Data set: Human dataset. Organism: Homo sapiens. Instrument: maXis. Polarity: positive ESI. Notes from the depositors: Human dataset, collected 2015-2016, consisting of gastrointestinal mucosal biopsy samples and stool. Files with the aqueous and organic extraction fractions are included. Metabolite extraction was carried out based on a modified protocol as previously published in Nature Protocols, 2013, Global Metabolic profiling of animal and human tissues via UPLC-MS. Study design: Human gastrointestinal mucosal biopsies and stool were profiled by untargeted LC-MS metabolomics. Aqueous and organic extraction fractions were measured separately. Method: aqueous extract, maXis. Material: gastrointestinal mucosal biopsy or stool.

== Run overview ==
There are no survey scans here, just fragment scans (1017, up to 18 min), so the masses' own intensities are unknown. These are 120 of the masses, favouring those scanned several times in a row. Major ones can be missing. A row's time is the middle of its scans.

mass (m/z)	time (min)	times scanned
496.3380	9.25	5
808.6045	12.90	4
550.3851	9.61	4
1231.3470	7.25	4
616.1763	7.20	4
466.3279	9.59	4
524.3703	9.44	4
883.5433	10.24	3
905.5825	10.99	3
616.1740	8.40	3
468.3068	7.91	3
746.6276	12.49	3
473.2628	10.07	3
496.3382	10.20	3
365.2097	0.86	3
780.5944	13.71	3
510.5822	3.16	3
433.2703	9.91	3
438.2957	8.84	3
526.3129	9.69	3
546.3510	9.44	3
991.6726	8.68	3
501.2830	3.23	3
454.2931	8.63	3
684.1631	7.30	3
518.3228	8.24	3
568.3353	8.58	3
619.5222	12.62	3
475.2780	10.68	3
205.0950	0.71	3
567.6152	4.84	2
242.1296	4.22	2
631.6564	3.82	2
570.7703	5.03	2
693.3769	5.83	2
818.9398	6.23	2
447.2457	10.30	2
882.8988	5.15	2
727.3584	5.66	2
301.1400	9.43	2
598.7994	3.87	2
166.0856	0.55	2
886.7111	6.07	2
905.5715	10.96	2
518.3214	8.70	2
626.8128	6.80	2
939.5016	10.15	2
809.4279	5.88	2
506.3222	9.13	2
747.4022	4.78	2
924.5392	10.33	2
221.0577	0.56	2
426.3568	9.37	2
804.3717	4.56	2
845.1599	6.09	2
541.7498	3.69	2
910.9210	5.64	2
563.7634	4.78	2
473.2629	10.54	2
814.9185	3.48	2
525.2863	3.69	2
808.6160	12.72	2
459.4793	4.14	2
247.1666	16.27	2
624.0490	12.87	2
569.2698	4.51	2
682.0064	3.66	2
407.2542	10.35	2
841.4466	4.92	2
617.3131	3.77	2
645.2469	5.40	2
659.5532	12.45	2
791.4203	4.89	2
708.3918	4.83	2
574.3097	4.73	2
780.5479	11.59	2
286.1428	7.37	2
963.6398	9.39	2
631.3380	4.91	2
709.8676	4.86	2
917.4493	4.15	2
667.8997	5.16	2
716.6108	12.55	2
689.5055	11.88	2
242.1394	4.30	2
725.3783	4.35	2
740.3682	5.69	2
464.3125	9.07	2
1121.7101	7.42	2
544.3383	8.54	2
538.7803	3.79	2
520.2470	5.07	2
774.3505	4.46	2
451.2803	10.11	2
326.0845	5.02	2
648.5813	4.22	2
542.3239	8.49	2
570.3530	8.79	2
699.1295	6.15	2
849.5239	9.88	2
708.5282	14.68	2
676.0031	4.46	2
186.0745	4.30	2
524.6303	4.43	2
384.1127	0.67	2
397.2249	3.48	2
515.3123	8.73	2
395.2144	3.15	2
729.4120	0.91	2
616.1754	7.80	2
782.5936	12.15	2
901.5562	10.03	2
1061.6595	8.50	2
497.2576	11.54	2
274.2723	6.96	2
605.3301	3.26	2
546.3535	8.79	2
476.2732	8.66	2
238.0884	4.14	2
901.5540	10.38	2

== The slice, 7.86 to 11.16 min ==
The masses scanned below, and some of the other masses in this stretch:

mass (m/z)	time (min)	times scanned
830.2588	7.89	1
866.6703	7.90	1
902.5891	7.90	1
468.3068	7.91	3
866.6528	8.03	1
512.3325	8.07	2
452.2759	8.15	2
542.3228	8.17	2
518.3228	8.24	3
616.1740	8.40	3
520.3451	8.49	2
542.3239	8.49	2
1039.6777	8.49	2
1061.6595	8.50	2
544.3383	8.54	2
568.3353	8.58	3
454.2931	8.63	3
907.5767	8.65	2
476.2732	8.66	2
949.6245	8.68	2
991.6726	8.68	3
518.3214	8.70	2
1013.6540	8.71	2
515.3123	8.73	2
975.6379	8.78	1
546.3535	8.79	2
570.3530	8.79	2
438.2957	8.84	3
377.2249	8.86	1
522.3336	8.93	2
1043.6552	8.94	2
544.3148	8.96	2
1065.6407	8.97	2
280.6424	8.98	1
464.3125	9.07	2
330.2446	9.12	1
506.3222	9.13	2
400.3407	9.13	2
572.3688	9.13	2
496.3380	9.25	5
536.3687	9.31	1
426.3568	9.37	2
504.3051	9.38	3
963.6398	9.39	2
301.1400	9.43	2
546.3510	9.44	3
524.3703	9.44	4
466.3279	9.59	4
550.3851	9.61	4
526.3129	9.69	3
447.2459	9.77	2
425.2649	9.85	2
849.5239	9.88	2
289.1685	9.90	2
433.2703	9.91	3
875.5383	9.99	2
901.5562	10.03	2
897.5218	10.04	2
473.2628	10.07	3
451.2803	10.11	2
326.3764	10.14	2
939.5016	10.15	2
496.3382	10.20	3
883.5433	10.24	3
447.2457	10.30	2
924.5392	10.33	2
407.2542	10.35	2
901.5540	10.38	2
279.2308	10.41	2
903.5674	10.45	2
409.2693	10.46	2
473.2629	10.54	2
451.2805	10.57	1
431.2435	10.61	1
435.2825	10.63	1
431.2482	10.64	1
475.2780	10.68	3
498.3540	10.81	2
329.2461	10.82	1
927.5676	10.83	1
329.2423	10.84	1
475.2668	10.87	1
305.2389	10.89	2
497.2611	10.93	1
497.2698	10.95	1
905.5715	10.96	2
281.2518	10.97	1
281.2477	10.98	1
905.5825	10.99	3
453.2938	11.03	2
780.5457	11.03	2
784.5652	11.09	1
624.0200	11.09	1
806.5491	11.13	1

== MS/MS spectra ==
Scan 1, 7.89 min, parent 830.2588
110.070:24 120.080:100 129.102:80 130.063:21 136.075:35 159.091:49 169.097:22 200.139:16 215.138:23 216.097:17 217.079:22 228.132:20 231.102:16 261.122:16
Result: Not annotated.

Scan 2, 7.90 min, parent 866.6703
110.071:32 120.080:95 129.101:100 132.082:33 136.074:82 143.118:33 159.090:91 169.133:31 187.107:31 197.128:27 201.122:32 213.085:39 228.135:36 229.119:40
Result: Small ions: 143.118 C7H15N2O+.

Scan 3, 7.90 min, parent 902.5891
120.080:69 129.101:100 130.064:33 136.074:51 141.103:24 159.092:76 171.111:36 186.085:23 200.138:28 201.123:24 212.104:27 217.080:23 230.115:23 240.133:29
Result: Small ions: 141.103 C7H13N2O+.

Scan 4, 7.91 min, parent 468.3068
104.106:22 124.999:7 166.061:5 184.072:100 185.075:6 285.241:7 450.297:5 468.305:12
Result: Lipid: LPC 14:0 (C22H46NO7P, [M+H]+). The spectrum gives chain length, not branching or attachment site.

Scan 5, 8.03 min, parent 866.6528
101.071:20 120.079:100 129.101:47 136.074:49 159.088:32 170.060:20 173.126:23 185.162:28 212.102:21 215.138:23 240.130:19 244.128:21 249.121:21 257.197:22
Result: Small ions: 101.071 C4H9N2O+.

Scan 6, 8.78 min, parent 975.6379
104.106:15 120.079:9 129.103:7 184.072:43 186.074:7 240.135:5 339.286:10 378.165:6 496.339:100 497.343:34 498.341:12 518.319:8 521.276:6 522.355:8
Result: Small ions: 104.106 C5H14NO+.

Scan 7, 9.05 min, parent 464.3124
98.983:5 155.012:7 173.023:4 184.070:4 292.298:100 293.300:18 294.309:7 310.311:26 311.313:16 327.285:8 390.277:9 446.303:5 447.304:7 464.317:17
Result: Tentative: LPE O-18:2 (C23H46NO6P, [M+H]+). (ether lysophosphatidylethanolamine)

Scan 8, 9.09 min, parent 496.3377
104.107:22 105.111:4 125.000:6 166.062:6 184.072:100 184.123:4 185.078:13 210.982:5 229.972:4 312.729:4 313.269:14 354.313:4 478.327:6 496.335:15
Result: LPC 16:0, C24H50NO7P, [M+H]+; lysophosphatidylcholine by its class-specific fragments.

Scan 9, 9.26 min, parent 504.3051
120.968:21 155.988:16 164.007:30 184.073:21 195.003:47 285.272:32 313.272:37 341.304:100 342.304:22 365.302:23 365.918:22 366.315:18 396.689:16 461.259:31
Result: A weak lead: LPE 18:0, C23H48NO7P, [M+Na]+. A better scan would help confirm this. Confidence 0.52.

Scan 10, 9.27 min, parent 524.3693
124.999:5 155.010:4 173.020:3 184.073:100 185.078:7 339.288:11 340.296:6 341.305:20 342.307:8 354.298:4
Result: Ion formula C26H55NO7P+; adduct and structure open. Confidence 1.00. Likely class: Glycerophospholipids.

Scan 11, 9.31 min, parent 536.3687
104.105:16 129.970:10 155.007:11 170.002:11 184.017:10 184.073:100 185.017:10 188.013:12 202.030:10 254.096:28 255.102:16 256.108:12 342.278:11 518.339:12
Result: [M+H]+ of LPC 19:1, C27H54NO7P (rule-based lipid annotation).

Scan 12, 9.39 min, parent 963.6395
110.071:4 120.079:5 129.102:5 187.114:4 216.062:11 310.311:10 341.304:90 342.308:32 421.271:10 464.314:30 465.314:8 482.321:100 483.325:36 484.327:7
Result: Elutes with scan 9, and together they fit one molecule, C23H48NO7P, as [M+Na]+ there and [2M+H]+ here. So this ion is probably C46H97N2O14P2+.

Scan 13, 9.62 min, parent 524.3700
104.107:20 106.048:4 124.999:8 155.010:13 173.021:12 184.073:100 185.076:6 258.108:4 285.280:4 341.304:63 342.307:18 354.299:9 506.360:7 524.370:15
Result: Fragments are those of a lysophosphatidylcholine. Mass fits LPC 18:0, C26H54NO7P, as [M+H]+. The spectrum gives chain length, not branching or attachment site.

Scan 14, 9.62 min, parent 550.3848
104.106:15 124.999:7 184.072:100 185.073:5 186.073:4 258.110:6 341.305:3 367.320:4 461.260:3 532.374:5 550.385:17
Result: LPC 20:1, C28H56NO7P, [M+H]+; lysophosphatidylcholine by its class-specific fragments. Double-bond position and branching are not determined.

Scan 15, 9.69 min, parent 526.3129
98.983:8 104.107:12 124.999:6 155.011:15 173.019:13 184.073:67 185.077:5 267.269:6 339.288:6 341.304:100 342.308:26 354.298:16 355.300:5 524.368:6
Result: Lipid LPS 18:0 (C24H48NO9P, [M+H]+); chains and positions are not fixed. Confidence 0.93.

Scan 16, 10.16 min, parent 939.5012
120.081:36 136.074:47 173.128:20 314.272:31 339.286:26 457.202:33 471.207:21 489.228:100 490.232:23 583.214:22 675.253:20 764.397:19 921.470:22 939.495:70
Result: Unassigned.

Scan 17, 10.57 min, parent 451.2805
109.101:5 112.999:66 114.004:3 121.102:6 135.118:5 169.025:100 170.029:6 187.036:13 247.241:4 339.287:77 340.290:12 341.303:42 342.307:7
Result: Tentatively CCCCCCCCC=CCCCCCCCC(=O)OCC(O)COP(=O)(O)OC or a related isomer (C22H43O7P, [M+H]+). Confidence 0.50. Likely class: Glycerophospholipids.

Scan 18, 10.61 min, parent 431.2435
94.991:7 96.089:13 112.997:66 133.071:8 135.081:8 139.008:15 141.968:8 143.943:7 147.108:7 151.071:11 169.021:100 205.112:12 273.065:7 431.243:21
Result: Small ions: 135.081 C9H11O+.

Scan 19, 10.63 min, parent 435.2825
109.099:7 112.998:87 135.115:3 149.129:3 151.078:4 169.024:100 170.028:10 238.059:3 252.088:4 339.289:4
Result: Likely formula C22H43O6P ([M+H]+, ion C22H44O6P+). A better scan would help confirm this. Confidence 0.76.
Possible structures for C22H43O6P [M+H]+ (probability):
CCCCCCCCC=CCCCCCCC=COCC(O)COP(=O)(O)OC (in silico) (11%)
none of these (89%)

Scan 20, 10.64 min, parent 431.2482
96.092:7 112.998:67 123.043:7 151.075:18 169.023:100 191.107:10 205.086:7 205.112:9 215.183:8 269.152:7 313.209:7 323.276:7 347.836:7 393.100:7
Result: Ion formula probably C19H35N4O7+. This spectrum alone may not be enough to confirm it. Confidence 0.66.

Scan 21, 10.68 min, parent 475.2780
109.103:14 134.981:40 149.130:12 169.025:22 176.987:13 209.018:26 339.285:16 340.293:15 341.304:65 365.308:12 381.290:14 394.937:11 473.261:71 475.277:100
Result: Likely formula C22H45O7P ([M+Na]+, ion C22H45NaO7P+).

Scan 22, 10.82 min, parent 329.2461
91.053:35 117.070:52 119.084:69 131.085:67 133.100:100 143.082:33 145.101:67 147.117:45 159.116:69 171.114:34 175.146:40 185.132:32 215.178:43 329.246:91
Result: Ion formula C22H33O2+; adduct and structure open. Confidence 1.00.

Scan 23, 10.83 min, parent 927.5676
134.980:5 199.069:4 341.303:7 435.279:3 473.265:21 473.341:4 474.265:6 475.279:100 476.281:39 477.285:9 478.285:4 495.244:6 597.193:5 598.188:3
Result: Ion formula probably C44H90NaO14P2+. Confidence 0.88. Likely class: Glycerophospholipids.

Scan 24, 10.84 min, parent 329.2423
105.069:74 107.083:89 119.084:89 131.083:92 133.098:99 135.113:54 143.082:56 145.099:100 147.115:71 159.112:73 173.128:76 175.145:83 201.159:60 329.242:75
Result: Ion formula probably C20H34NaO2+. This spectrum alone may not be enough to confirm it. Confidence 0.52.

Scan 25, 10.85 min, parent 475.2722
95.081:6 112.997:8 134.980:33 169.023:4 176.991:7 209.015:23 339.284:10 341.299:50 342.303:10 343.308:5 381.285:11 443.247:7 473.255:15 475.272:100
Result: Ion formula probably C21H39N4O8+. This spectrum alone may not be enough to confirm it. Confidence 0.55.

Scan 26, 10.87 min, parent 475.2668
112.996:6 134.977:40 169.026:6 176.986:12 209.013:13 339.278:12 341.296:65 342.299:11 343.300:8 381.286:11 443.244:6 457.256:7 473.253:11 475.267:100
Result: Neutral losses: H2O to 457.256.

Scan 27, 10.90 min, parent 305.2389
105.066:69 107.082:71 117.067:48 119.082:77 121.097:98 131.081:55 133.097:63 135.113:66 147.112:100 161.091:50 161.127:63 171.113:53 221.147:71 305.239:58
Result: Unknown.

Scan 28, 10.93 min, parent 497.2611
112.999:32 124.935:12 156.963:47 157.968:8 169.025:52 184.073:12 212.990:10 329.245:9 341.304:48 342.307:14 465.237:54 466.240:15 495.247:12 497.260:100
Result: No confident match or formula.

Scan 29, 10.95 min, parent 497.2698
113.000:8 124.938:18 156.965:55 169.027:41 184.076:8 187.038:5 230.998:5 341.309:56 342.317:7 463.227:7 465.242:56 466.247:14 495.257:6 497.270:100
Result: Neutral losses: CH4O to 465.242.

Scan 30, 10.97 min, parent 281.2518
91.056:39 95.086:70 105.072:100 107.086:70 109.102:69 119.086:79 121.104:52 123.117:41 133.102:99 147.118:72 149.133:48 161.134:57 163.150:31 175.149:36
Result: Unknown.

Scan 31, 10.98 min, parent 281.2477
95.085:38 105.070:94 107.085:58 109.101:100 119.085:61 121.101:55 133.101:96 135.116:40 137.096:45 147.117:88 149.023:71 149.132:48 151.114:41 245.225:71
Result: Ion formula C18H33O2+; adduct and structure open. A better scan would help confirm this. Confidence 0.98.

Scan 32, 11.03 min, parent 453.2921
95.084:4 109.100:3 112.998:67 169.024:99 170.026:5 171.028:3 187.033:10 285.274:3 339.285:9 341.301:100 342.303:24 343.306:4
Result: Ion formula probably C22H46O7P+. This ion alone may not settle the call. Confidence 0.62.

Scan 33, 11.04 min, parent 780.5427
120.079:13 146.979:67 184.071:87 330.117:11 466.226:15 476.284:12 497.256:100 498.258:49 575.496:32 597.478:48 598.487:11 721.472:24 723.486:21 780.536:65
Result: No annotation.

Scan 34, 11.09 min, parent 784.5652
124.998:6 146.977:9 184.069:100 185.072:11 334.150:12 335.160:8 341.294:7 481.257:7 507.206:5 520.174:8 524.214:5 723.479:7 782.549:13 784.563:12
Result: Ion formula probably C44H83NO6PS+.

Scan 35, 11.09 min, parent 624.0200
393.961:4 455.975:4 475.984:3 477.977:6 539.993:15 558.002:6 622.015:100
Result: Likely inorganic or metal-containing ion. Confidence 0.80.

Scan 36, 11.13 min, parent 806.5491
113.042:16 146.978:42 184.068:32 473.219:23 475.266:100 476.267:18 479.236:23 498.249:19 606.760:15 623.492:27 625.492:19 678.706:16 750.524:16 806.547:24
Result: Ion formula probably C42H81NO11P+. A better scan would help confirm this. Confidence 0.55.

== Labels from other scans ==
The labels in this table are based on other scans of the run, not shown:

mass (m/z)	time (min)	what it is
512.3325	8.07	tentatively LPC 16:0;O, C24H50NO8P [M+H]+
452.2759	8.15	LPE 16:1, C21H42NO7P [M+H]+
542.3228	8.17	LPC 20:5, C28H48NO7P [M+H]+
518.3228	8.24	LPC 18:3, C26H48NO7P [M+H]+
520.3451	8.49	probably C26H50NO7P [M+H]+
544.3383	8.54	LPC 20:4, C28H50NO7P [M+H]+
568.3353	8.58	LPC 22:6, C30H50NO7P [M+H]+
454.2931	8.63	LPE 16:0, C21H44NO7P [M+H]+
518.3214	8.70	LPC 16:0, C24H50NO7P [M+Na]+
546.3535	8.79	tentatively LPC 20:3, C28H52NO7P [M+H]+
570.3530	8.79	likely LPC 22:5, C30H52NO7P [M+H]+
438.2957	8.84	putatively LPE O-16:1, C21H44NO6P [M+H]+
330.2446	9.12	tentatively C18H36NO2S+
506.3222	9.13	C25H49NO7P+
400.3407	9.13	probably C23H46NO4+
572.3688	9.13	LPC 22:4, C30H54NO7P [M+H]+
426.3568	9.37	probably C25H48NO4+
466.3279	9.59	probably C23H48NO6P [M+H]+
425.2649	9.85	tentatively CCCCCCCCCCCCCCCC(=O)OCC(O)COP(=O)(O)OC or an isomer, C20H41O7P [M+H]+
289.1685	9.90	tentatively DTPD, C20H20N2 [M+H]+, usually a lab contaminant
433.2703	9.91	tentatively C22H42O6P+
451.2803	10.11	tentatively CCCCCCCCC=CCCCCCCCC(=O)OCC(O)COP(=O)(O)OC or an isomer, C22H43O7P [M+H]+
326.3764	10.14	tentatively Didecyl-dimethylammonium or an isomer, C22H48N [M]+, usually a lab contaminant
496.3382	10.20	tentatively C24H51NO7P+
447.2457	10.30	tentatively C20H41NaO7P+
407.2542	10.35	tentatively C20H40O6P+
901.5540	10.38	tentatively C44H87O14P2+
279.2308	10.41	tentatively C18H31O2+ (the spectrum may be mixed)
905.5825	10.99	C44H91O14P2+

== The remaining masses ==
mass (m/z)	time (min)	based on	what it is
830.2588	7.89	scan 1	unassigned
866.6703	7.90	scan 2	unassigned
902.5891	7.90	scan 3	unassigned
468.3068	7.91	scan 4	LPC 14:0, C22H46NO7P [M+H]+
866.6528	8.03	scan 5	unassigned
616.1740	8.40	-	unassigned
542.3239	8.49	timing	probably [M+Na]+ of the molecule that gives 520.3451 (C26H50NO7P)
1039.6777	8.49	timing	probably [2M+H]+ of the molecule that gives 520.3451 (C26H50NO7P)
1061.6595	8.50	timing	probably [2M+Na]+ of the molecule that gives 520.3451 (C26H50NO7P)
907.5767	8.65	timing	probably [2M+H]+ of the molecule that gives 454.2931 (LPE 16:0)
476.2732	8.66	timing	probably [M+Na]+ of the molecule that gives 454.2931 (LPE 16:0)
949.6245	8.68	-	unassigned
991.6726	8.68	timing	probably [2M+H]+ of the molecule that gives 518.3214 (LPC 16:0)
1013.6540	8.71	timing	probably [2M+Na]+ of the molecule that gives 518.3214 (LPC 16:0)
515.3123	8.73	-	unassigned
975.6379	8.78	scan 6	unassigned
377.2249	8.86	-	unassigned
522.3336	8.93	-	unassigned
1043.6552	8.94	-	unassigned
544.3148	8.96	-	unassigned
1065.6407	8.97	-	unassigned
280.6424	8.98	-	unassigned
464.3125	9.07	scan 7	tentatively LPE O-18:2 or an isomer, C23H46NO6P [M+H]+
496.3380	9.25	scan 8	LPC 16:0, C24H50NO7P [M+H]+
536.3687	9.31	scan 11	LPC 19:1, C27H54NO7P [M+H]+
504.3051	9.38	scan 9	tentatively LPE 18:0, C23H48NO7P [M+Na]+
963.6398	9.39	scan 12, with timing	probably [2M+H]+ of the molecule that gives 504.3051 (tentatively LPE 18:0)
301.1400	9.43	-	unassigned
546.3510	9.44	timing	probably [M+Na]+ of the molecule that gives 524.3703 (LPC 18:0)
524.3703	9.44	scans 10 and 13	LPC 18:0, C26H54NO7P [M+H]+
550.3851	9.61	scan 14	LPC 20:1, C28H56NO7P [M+H]+
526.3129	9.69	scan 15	LPS 18:0, C24H48NO9P [M+H]+
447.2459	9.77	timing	probably [M+Na]+ of the molecule that gives 425.2649 (tentatively CCCCCCCCCCCCCCCC(=O)OCC(O)COP(=O)(O)OC or an isomer)
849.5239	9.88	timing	probably [2M+H]+ of the molecule that gives 425.2649 (tentatively CCCCCCCCCCCCCCCC(=O)OCC(O)COP(=O)(O)OC or an isomer)
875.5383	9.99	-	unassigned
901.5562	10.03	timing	probably [2M+H]+ of the molecule that gives 451.2803 (tentatively CCCCCCCCC=CCCCCCCCC(=O)OCC(O)COP(=O)(O)OC or an isomer)
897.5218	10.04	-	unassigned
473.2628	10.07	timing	probably [M+Na]+ of the molecule that gives 451.2803 (tentatively CCCCCCCCC=CCCCCCCCC(=O)OCC(O)COP(=O)(O)OC or an isomer)
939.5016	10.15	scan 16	unassigned
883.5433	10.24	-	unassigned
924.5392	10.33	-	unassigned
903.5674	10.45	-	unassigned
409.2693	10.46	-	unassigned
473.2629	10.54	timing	probably [M+Na]+ of the molecule that gives 451.2805 (tentatively CCCCCCCCC=CCCCCCCCC(=O)OCC(O)COP(=O)(O)OC or an isomer)
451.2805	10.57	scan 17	tentatively CCCCCCCCC=CCCCCCCCC(=O)OCC(O)COP(=O)(O)OC or an isomer, C22H43O7P [M+H]+
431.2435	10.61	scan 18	unassigned
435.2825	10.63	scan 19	probably C22H43O6P [M+H]+
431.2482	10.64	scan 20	tentatively C19H35N4O7+
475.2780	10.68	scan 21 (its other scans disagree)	probably C22H45O7P [M+Na]+
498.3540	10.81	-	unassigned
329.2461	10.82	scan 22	C22H33O2+
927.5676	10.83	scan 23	tentatively C44H90NaO14P2+
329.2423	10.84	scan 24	tentatively C20H34NaO2+
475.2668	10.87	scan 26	unassigned
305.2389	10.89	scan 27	unassigned
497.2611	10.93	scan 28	unassigned
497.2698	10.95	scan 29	unassigned
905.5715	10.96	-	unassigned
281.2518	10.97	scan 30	unassigned
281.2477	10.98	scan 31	probably C18H33O2+
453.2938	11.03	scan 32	tentatively C22H46O7P+
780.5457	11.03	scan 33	unassigned
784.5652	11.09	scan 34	tentatively C44H83NO6PS+
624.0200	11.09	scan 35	probably an inorganic or metal-containing ion
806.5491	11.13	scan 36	tentatively C42H81NO11P+

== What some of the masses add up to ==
- At 8.49 min, 4 masses probably come from one molecule, C26H50NO7P: 520.3451 [M+H]+, 542.3239 [M+Na]+, 1039.6777 [2M+H]+ and 1061.6595 [2M+Na]+.
- At 8.63 min, 3 masses probably come from one molecule, LPE 16:0 (C21H44NO7P): 454.2931 [M+H]+, 476.2732 [M+Na]+ and 907.5767 [2M+H]+.
- At 8.70 min, 3 masses probably come from one molecule, LPC 16:0 (C24H50NO7P): 518.3214 [M+Na]+, 991.6726 [2M+H]+ and 1013.6540 [2M+Na]+.
- At 9.38 min, 2 masses probably come from one molecule, tentatively LPE 18:0 (C23H48NO7P): 504.3051 [M+Na]+ and 963.6398 [2M+H]+.
- At 9.44 min, 2 masses probably come from one molecule, LPC 18:0 (C26H54NO7P): 524.3703 [M+H]+ and 546.3510 [M+Na]+.
- At 9.85 min, 3 masses probably come from one molecule, tentatively CCCCCCCCCCCCCCCC(=O)OCC(O)COP(=O)(O)OC or an isomer (C20H41O7P): 425.2649 [M+H]+, 447.2459 [M+Na]+ and 849.5239 [2M+H]+.
- At 10.11 min, 3 masses probably come from one molecule, tentatively CCCCCCCCC=CCCCCCCCC(=O)OCC(O)COP(=O)(O)OC or an isomer (C22H43O7P): 451.2803 [M+H]+, 473.2628 [M+Na]+ and 901.5562 [2M+H]+.
- At 10.57 min, 2 masses probably come from one molecule, tentatively CCCCCCCCC=CCCCCCCCC(=O)OCC(O)COP(=O)(O)OC or an isomer (C22H43O7P): 451.2805 [M+H]+ and 473.2629 [M+Na]+.